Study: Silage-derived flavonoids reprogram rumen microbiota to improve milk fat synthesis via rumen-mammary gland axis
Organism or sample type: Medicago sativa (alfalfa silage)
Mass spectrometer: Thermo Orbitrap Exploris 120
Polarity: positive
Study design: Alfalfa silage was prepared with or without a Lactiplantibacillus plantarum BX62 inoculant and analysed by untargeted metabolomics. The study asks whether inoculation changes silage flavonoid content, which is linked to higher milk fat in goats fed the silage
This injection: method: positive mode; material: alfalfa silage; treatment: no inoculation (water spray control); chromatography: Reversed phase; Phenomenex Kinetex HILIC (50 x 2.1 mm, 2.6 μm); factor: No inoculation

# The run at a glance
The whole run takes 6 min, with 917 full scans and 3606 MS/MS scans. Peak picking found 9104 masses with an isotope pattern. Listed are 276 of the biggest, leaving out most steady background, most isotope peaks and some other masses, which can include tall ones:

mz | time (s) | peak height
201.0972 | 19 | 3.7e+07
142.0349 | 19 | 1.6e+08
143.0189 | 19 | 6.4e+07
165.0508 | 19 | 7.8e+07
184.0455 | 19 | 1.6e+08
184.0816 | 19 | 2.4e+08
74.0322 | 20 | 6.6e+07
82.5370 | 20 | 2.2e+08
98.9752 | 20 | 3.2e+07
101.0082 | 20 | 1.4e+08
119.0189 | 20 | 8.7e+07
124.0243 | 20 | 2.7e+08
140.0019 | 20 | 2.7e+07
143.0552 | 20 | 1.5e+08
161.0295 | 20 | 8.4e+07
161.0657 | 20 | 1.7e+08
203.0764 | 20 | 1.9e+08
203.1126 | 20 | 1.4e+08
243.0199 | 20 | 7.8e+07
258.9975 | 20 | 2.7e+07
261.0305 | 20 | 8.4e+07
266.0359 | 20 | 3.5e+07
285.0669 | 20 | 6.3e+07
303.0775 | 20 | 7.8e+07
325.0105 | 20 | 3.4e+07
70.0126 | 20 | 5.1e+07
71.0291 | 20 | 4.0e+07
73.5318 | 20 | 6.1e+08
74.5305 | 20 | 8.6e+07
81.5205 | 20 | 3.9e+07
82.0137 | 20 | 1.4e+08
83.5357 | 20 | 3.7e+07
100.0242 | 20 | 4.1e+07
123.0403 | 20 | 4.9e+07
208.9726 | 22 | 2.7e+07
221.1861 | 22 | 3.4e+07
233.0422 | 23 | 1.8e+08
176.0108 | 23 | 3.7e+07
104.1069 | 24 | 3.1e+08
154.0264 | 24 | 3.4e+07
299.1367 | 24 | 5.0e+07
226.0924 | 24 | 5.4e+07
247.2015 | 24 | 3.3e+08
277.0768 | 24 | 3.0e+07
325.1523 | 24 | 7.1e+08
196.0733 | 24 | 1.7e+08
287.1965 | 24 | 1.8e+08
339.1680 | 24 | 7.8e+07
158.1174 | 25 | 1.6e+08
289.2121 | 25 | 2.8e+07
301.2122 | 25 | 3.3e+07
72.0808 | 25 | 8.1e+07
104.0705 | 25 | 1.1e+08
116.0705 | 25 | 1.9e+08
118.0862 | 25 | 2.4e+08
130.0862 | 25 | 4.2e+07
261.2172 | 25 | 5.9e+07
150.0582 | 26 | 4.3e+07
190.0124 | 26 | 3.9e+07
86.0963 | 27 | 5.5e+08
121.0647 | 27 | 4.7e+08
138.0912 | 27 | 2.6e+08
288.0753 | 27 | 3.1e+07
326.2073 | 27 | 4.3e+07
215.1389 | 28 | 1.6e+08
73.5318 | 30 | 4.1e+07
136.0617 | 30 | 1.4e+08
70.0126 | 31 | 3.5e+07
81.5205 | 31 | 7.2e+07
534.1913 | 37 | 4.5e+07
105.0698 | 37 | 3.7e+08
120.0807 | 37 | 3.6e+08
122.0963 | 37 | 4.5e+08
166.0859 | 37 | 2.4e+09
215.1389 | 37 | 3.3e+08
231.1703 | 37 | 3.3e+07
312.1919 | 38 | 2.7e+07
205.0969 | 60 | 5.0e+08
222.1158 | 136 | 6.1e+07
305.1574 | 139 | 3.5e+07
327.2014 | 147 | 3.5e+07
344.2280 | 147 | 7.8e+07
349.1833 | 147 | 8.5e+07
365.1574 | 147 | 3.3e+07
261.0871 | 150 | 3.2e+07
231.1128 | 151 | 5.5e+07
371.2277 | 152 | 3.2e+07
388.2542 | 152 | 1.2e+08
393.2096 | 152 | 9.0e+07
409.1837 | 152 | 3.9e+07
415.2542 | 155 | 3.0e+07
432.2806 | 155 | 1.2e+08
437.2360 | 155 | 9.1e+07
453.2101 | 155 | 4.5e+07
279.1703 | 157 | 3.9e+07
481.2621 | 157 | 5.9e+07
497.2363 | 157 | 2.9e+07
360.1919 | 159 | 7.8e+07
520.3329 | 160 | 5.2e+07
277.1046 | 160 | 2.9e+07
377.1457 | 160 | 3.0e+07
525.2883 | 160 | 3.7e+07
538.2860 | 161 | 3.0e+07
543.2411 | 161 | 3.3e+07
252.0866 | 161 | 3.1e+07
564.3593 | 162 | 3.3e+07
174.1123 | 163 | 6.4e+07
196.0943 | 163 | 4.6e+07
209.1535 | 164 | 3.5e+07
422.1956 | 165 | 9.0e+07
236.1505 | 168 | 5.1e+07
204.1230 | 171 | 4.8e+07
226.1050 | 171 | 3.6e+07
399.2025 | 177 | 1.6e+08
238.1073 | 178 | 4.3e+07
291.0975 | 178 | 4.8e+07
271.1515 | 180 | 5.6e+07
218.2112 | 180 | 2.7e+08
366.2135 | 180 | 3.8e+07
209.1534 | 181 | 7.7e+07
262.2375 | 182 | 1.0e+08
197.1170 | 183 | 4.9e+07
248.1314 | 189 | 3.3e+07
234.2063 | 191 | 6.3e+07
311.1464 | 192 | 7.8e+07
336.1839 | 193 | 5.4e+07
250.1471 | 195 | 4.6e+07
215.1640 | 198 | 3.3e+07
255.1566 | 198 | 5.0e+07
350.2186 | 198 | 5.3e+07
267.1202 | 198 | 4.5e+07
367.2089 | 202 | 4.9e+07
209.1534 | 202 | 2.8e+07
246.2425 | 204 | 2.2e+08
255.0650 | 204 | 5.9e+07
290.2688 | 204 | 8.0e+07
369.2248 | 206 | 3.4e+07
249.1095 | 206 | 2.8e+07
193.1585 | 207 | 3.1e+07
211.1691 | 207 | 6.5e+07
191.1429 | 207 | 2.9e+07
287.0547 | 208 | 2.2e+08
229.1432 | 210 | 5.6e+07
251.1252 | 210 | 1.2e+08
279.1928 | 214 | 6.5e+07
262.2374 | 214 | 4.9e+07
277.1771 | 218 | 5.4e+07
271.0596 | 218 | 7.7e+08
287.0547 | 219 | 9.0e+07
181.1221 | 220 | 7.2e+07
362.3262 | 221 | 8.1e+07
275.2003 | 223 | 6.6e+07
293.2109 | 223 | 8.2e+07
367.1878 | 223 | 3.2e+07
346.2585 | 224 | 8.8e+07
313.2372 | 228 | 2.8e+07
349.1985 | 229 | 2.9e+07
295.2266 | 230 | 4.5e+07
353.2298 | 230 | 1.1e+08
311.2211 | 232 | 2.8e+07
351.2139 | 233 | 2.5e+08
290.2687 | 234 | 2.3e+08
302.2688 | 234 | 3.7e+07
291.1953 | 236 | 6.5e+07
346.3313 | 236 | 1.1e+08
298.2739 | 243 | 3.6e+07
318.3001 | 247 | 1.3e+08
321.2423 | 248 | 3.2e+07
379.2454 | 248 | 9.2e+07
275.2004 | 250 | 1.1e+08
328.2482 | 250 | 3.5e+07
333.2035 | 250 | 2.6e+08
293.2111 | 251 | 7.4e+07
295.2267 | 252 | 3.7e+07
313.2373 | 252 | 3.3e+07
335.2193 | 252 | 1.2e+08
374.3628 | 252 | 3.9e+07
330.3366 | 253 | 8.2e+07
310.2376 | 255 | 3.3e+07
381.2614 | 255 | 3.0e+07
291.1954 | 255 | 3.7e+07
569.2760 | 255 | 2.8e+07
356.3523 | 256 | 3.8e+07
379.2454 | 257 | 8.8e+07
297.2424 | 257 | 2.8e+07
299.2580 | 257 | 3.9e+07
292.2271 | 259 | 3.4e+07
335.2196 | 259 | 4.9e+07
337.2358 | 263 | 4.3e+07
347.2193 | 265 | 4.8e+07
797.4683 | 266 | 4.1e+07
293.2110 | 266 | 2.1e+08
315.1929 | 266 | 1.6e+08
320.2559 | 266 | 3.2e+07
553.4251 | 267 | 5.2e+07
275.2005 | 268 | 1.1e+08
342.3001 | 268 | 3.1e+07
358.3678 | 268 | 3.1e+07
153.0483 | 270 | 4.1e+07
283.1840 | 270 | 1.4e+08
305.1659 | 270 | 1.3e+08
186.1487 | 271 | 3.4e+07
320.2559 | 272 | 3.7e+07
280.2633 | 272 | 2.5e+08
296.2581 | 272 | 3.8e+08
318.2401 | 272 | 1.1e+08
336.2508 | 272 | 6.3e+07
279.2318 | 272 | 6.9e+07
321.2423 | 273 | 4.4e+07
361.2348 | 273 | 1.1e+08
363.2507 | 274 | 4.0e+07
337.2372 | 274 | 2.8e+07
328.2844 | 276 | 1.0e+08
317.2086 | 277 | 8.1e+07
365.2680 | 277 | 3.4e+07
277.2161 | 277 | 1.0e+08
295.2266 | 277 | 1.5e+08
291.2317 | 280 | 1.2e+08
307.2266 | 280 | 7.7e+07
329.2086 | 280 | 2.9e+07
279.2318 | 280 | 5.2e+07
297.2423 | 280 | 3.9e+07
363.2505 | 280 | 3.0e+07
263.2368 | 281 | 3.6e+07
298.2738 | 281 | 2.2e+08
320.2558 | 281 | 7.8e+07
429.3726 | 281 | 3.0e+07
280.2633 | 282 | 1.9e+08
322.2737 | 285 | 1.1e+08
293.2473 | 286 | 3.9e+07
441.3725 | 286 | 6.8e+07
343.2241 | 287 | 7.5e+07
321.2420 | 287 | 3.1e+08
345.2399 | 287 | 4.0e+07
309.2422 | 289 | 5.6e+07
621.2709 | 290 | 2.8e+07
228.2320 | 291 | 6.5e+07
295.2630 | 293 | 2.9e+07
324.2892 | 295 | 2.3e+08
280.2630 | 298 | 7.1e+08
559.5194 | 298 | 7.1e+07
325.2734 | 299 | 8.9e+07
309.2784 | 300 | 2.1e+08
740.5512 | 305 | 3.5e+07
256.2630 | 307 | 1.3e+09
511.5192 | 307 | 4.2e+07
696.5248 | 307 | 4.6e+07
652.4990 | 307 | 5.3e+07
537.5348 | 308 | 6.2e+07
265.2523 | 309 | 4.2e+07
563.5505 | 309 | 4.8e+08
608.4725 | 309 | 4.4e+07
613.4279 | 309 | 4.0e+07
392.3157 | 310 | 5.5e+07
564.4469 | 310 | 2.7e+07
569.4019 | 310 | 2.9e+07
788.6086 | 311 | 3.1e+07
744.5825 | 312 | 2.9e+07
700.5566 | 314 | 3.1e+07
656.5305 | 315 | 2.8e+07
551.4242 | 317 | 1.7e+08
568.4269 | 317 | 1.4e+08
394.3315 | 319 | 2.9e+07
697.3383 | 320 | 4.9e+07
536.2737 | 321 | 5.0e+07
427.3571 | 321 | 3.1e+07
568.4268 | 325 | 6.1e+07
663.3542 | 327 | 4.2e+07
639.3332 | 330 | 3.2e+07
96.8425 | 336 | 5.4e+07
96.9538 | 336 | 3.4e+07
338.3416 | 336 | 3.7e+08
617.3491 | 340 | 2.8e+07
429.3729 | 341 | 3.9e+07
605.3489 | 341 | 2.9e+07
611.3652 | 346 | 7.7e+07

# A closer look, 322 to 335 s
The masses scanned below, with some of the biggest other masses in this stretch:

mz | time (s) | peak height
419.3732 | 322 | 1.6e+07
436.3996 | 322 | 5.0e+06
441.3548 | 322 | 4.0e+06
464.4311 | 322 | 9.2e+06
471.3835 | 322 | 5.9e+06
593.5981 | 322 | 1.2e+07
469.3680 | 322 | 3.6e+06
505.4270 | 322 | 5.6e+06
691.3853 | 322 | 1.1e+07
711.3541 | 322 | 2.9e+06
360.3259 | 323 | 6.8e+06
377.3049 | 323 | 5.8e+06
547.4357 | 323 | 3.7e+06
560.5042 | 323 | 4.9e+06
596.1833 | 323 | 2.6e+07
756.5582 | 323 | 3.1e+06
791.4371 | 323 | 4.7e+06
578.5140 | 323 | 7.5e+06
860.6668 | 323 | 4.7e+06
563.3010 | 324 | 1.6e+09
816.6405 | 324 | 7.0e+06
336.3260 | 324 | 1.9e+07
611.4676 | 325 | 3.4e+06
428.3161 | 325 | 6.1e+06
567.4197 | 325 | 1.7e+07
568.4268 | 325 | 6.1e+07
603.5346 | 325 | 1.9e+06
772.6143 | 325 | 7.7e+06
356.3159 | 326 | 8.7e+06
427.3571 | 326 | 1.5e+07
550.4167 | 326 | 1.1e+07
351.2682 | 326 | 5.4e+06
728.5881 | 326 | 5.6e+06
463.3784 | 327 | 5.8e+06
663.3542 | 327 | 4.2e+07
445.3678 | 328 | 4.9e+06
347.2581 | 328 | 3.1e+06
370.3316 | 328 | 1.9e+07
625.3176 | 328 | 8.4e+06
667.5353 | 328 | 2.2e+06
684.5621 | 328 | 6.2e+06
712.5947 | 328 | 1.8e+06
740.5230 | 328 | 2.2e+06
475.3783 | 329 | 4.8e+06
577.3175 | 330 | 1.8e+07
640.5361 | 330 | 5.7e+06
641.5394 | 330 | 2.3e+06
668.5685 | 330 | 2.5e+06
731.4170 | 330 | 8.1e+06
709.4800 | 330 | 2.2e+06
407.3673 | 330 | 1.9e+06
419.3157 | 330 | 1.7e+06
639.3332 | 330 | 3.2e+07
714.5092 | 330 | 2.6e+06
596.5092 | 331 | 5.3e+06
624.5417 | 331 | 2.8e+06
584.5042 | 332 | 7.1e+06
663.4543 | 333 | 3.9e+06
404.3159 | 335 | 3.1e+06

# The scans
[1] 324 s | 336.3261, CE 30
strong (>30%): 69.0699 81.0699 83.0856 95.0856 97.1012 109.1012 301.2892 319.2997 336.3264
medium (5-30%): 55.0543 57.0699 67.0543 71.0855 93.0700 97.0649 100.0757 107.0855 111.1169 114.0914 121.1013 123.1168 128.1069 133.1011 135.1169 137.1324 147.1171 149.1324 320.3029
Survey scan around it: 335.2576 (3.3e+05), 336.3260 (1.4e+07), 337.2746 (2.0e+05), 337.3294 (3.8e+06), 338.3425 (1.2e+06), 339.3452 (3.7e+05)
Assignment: C22H42NO+; most likely C22H41NO as [M+H]+. No structure assigned.

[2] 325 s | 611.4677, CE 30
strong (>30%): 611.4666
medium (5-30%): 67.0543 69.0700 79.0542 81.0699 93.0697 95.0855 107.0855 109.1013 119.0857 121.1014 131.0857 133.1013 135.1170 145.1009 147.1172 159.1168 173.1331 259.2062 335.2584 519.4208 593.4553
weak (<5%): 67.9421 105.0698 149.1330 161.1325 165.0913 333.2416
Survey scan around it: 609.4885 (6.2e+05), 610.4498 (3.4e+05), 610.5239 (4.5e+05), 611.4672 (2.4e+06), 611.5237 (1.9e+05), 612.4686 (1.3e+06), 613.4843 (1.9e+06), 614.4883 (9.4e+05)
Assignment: Composition C39H63O5+; not identified further.

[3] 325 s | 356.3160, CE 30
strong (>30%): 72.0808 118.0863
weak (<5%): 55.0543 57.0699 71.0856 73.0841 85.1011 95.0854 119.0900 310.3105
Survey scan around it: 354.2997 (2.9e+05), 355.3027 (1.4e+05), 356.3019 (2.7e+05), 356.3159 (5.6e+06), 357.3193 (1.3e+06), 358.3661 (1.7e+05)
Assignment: C21H42NO3+; most likely C21H41NO3 as [M+H]+. No structure assigned. Likely class: Carboxylic acids and derivatives.

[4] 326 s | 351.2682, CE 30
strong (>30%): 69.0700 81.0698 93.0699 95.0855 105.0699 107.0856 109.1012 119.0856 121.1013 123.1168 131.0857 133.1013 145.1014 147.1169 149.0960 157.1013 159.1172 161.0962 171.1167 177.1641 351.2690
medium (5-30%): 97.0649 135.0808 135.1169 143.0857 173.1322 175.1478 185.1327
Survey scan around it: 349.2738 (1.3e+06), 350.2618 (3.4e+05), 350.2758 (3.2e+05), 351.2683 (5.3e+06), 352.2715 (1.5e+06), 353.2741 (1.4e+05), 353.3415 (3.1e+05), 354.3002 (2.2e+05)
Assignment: Precursor ion composition C25H35O+; no structure assigned.

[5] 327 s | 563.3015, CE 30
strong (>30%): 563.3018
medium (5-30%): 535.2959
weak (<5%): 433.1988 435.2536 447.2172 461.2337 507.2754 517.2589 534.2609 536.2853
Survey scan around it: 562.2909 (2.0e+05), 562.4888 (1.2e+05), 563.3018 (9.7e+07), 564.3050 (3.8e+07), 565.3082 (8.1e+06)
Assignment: Precursor loses C2H6O to 517.2589. Formula candidates: C35H39N4O3+, score 0.28.

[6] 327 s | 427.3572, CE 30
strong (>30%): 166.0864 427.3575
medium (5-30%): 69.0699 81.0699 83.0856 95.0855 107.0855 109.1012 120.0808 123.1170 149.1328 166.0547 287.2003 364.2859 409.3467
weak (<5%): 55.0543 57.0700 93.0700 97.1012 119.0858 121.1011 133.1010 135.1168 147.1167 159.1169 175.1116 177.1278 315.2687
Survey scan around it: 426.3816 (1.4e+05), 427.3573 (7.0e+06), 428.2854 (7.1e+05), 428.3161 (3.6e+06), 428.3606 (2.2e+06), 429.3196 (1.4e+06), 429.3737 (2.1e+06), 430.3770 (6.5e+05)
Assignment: Precursor loses H2O to 409.3467. By mass alone: 166.0864 C9H12NO2+, 120.0808 C8H10N+, 95.0855 C7H11+, 83.0856 C6H11+, 69.0699 C5H9+. Commonly read as 120.0808 (phenylalanine immonium), though other structures fit.

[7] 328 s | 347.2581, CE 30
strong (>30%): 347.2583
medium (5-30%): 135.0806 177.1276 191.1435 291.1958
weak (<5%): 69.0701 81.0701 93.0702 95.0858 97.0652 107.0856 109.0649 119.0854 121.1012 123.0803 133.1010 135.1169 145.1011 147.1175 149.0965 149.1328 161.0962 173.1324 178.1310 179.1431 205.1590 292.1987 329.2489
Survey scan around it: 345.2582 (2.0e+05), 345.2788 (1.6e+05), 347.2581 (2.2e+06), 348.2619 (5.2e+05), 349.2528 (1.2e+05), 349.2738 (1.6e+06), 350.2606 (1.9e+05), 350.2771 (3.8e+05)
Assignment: Composition C22H35O3+; not identified further.

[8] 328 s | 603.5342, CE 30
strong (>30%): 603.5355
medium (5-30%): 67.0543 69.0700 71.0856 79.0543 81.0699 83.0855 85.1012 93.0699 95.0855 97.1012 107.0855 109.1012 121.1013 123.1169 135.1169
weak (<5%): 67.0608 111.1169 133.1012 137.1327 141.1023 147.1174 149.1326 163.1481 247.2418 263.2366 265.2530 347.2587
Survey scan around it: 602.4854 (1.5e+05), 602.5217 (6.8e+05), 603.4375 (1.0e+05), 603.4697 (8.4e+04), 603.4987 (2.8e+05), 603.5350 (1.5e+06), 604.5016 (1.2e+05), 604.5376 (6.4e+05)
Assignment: Ion formula probably C39H71O4+.

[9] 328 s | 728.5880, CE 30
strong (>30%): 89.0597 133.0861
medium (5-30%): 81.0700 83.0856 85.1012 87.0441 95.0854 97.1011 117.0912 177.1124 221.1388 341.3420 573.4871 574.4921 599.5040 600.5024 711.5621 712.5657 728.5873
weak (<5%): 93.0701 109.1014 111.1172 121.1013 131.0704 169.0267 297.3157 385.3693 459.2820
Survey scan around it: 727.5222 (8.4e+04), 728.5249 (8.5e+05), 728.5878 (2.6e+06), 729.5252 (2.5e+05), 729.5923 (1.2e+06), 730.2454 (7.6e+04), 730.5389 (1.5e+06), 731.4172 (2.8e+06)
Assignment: Precursor loses NH3 to 711.5621. Tentatively CCCCCCCCCCCCCCCCCCOCCOCCOCCOCCOCCOCCOCCOCCOCCOCCO or a related isomer (C38H78O11, [M+NH4]+).

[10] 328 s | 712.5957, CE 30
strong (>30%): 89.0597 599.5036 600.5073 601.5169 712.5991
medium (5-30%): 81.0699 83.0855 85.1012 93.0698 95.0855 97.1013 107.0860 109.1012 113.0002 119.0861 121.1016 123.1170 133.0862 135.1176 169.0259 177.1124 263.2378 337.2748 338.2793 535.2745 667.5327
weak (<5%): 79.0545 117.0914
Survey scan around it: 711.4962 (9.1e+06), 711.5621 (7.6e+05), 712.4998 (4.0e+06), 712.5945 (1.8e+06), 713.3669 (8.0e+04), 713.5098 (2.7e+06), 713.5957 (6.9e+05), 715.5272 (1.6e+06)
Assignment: By mass alone: 133.0862 C6H13O3+, 109.1012 C8H13+, 95.0855 C7H11+, 89.0597 C4H9O2+, 81.0699 C6H9+. Commonly read as 133.0862 (polyethylene glycol unit), 89.0597 (polyethylene glycol unit), though other structures fit. The spectrum may be mixed.

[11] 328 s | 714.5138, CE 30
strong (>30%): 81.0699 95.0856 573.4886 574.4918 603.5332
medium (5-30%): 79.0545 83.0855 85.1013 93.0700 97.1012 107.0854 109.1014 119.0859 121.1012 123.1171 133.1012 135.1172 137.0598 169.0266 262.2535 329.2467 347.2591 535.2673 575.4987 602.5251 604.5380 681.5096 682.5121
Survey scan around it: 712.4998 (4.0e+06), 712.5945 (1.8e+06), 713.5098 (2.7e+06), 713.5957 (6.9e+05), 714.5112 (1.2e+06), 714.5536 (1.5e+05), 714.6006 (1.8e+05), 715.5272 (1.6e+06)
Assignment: By mass alone: 109.1014 C8H13+, 95.0856 C7H11+, 93.0700 C7H9+, 83.0855 C6H11+, 81.0699 C6H9+.

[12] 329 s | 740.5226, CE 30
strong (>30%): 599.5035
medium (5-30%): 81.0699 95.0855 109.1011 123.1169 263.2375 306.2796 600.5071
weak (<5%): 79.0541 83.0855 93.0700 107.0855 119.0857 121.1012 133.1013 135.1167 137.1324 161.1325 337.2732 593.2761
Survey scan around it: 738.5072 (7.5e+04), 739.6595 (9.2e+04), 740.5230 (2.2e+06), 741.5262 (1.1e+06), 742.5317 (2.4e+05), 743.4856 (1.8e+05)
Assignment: phosphatidylethanolamine; PE 36:4; C41H74NO8P; [M+H]+. Sum composition; the individual chains are not resolved.

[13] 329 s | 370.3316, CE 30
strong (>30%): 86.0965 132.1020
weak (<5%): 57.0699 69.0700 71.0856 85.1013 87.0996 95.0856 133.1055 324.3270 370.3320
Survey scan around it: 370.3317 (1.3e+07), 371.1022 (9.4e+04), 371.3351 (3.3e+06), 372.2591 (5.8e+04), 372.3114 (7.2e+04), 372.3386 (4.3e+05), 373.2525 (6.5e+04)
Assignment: C22H44NO3+; most likely C22H43NO3 as [M+H]+. No structure assigned. Likely class: Carboxylic acids and derivatives.

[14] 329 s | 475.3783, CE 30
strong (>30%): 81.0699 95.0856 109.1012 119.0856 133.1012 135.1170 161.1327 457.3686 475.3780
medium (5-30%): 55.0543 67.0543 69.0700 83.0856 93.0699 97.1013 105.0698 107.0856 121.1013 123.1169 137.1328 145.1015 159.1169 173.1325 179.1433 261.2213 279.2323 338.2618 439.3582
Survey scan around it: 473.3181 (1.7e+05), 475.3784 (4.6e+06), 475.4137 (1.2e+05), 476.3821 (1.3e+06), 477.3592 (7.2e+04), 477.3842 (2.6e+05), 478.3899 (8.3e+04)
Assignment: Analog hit: Panaxatriol | CC1(C)CCCC(C)(C2CCC3(C)C2C(O)CC2C4(C)CCC(O)C(C)(C)C4C(O)CC23C)O1 | [M+H-H2O]+ | delta +15.9949 | +O. Ion formula C30H51O4+. Likely change: an extra oxygen (hydroxylated or oxidized form). The scaffold is a hypothesis.

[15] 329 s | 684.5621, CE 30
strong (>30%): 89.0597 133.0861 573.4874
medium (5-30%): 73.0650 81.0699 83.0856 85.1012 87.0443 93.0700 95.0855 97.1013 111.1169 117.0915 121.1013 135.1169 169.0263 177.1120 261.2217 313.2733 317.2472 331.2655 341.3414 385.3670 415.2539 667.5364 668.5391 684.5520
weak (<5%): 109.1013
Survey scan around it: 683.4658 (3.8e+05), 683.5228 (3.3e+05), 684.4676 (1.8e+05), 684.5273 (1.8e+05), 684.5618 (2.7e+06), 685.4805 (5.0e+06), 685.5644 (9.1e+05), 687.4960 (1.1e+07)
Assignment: Precursor loses NH3 to 667.5364. Tentatively CCCCCCCCCCCCCCCCCCOCCOCCOCCOCCOCCOCCOCCOCCOCCO or a related isomer (C36H74O10, [M+NH4]+).
Candidates for C36H74O10 [M+NH4]+, with the chance of each: CCCCCCCCCCCCCCCCCCOCCOCCOCCOCCOCCOCCOCCOCCOCCO (0.37); other (0.63)

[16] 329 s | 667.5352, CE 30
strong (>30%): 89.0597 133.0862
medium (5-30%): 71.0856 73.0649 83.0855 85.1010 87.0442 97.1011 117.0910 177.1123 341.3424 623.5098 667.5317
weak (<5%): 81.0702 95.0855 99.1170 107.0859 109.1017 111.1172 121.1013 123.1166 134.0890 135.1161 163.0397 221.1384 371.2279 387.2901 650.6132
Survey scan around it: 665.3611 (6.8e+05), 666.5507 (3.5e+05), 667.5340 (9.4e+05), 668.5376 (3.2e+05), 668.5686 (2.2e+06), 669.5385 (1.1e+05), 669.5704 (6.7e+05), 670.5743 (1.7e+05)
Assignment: Elutes with scan 15, and the two masses fit one molecule, C36H74O10, as [M+NH4]+ there and [M+H]+ here. Tentatively CCCCCCCCCCCCCCCCCCOCCOCCOCCOCCOCCOCCOCCOCCOCCO or a related isomer (C36H74O10, [M+H]+). Likely class: Organooxygen compounds.

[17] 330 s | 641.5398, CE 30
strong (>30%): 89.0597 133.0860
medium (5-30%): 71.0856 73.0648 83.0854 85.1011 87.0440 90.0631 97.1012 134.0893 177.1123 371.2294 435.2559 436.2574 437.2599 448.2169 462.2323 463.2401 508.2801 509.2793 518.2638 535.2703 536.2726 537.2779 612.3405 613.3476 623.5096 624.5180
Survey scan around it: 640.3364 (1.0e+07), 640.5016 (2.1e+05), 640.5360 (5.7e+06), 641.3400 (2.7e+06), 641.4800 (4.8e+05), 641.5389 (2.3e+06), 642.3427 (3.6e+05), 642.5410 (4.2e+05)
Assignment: Tentatively CCCCCCCCCCCCCCCCCCOCCOCCOCCOCCOCCOCCOCCOCCO or a related isomer (C34H70O9, [M+NH4]+). What was isolated is the M+1 isotope of that ion. The spectrum may be mixed.

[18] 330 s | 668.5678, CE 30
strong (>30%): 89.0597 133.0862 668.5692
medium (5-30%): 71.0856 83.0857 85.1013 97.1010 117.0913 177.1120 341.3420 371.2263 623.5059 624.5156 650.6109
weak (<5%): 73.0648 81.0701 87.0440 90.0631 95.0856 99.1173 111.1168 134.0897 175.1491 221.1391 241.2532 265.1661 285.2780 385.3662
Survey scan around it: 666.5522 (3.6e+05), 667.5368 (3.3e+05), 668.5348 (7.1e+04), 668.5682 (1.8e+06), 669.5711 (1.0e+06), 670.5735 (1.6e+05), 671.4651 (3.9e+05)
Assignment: C36H78NO9+; most likely C36H74O9 as [M+NH4]+. No structure assigned.
Candidates for C36H74O9 [M+NH4]+, with the chance of each: CCCCCCCCCCOCCOCCOCCOCCOCCOCCOCCOCCOCCCCCCCCCC (0.26); CCCCCCCCCCCCCCCCCCCCOCCOCCOCCOCCOCCOCCOCCOCCO (in silico) (0.07); other (0.67)

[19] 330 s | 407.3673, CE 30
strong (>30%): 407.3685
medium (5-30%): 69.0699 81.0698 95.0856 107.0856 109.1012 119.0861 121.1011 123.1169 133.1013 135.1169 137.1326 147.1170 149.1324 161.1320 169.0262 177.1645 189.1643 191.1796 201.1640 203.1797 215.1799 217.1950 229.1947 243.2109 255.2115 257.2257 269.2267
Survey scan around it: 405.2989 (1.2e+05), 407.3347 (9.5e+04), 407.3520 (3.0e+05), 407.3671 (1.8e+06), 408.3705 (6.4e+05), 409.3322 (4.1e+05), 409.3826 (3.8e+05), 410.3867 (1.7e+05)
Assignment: Composition C30H47+; not identified further.

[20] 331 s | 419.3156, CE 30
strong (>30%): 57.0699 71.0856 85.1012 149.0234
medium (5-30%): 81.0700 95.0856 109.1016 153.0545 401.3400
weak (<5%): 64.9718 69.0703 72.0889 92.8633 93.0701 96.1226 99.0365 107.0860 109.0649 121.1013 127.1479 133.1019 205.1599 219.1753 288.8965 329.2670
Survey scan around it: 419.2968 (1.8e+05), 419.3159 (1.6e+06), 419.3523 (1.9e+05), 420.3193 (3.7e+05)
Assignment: The ion is best explained as C26H43O4+.

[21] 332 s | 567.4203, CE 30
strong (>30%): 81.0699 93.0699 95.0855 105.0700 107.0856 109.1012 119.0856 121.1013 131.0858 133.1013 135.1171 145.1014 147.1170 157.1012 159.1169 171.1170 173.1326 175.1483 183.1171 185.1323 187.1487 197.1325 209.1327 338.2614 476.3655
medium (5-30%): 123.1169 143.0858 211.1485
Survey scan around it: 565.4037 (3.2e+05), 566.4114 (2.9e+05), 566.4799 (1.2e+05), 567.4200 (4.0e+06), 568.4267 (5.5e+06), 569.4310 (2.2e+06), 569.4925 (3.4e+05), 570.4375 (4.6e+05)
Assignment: By mass alone: 145.1014 C11H13+, 133.1013 C10H13+, 121.1013 C9H13+, 119.0856 C9H11+, 107.0856 C8H11+.

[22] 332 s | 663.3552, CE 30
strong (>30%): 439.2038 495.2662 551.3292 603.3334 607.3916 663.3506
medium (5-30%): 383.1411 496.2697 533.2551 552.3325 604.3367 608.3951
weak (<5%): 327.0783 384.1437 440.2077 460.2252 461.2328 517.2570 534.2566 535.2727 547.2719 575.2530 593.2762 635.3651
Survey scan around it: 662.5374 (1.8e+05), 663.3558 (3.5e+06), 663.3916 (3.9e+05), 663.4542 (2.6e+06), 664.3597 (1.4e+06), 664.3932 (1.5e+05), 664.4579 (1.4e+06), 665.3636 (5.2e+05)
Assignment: Precursor loses C2H4O2 to 603.3334. Formula candidates: C38H52N2O6P+, score 0.09.

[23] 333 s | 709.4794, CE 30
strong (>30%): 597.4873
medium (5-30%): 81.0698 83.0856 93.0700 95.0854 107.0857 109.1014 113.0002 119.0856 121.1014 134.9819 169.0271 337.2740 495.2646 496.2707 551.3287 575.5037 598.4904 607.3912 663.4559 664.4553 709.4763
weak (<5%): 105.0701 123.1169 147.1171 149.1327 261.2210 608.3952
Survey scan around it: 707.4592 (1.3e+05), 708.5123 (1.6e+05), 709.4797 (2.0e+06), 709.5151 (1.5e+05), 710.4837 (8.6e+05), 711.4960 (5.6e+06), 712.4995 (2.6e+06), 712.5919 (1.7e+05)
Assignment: C40H70O8P+; most likely C40H69O8P as [M+H]+. No structure assigned. A better scan would help confirm this.
Candidates for C40H69O8P [M+H]+, with the chance of each: CCC=CCC=CCC=CCCCCCCCC(=O)OC(COC(=O)CCCCCCCC=CCC=CCCCCC)COP(=O)(O)OC (0.14); other (0.86)

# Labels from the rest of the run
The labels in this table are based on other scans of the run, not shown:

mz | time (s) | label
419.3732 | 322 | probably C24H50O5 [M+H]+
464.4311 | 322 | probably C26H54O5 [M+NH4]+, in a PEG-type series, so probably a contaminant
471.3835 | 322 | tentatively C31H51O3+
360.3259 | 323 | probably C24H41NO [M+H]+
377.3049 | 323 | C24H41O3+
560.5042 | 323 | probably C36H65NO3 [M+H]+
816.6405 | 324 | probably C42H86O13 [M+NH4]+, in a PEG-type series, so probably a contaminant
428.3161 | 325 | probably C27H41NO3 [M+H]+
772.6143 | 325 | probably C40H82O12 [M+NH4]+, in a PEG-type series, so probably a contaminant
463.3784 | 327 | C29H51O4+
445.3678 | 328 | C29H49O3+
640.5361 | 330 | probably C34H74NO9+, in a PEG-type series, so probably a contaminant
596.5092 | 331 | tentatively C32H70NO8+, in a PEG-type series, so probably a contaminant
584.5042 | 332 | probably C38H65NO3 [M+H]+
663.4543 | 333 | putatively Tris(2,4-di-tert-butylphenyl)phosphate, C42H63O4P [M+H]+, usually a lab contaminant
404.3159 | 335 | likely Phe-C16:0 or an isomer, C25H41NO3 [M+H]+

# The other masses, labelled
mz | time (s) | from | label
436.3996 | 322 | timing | probably [M+NH4]+ of the molecule that gives 419.3732 (C24H50O5)
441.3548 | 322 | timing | probably [M+Na]+ of the molecule that gives 419.3732 (C24H50O5)
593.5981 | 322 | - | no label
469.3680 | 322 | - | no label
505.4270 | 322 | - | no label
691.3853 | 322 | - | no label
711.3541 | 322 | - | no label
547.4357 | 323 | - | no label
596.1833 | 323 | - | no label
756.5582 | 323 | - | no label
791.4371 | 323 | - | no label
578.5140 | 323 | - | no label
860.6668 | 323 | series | likely a PEG-type polymer or detergent, one of a series with steps of C2H4O
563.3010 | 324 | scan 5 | no label
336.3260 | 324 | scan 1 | probably C22H41NO [M+H]+
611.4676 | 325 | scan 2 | C39H63O5+
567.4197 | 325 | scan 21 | no label
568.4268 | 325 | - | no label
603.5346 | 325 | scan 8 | tentatively C39H71O4+
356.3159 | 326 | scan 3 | probably C21H41NO3 [M+H]+
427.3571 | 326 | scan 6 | no label
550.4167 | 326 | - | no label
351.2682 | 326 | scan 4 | C25H35O+
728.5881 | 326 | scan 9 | tentatively CCCCCCCCCCCCCCCCCCOCCOCCOCCOCCOCCOCCOCCOCCOCCOCCO or an isomer, C38H78O11 [M+NH4]+, usually a lab contaminant
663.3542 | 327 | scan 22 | no label
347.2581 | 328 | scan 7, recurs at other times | C22H35O3+ (perhaps background, or a peak's tail)
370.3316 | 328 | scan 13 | probably C22H43NO3 [M+H]+
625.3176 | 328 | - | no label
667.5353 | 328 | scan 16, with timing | probably [M+H]+ of the molecule that gives 684.5621 (C36H74O10), usually a lab contaminant
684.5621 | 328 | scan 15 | tentatively CCCCCCCCCCCCCCCCCCOCCOCCOCCOCCOCCOCCOCCOCCOCCO or an isomer, C36H74O10 [M+NH4]+, usually a lab contaminant
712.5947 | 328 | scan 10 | no label
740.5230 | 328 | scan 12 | PE 36:4, C41H74NO8P [M+H]+
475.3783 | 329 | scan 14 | C30H51O4+
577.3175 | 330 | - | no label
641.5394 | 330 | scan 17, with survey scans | probably an isotope peak of 640.5361
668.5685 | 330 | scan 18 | probably C36H74O9 [M+NH4]+
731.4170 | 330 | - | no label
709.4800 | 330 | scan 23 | probably C40H69O8P [M+H]+
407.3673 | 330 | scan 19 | C30H47+
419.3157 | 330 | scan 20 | C26H43O4+
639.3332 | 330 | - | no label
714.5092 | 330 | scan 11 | no label
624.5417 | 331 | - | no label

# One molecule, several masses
- At 322 s, 3 masses probably come from one molecule, C24H50O5: 419.3732 [M+H]+, 441.3548 [M+Na]+ and 436.3996 [M+NH4]+.
- At 328 s, 2 masses probably come from one molecule, tentatively CCCCCCCCCCCCCCCCCCOCCOCCOCCOCCOCCOCCOCCOCCOCCO or an isomer (C36H74O10), usually a lab contaminant: 684.5621 [M+NH4]+ and 667.5353 [M+H]+.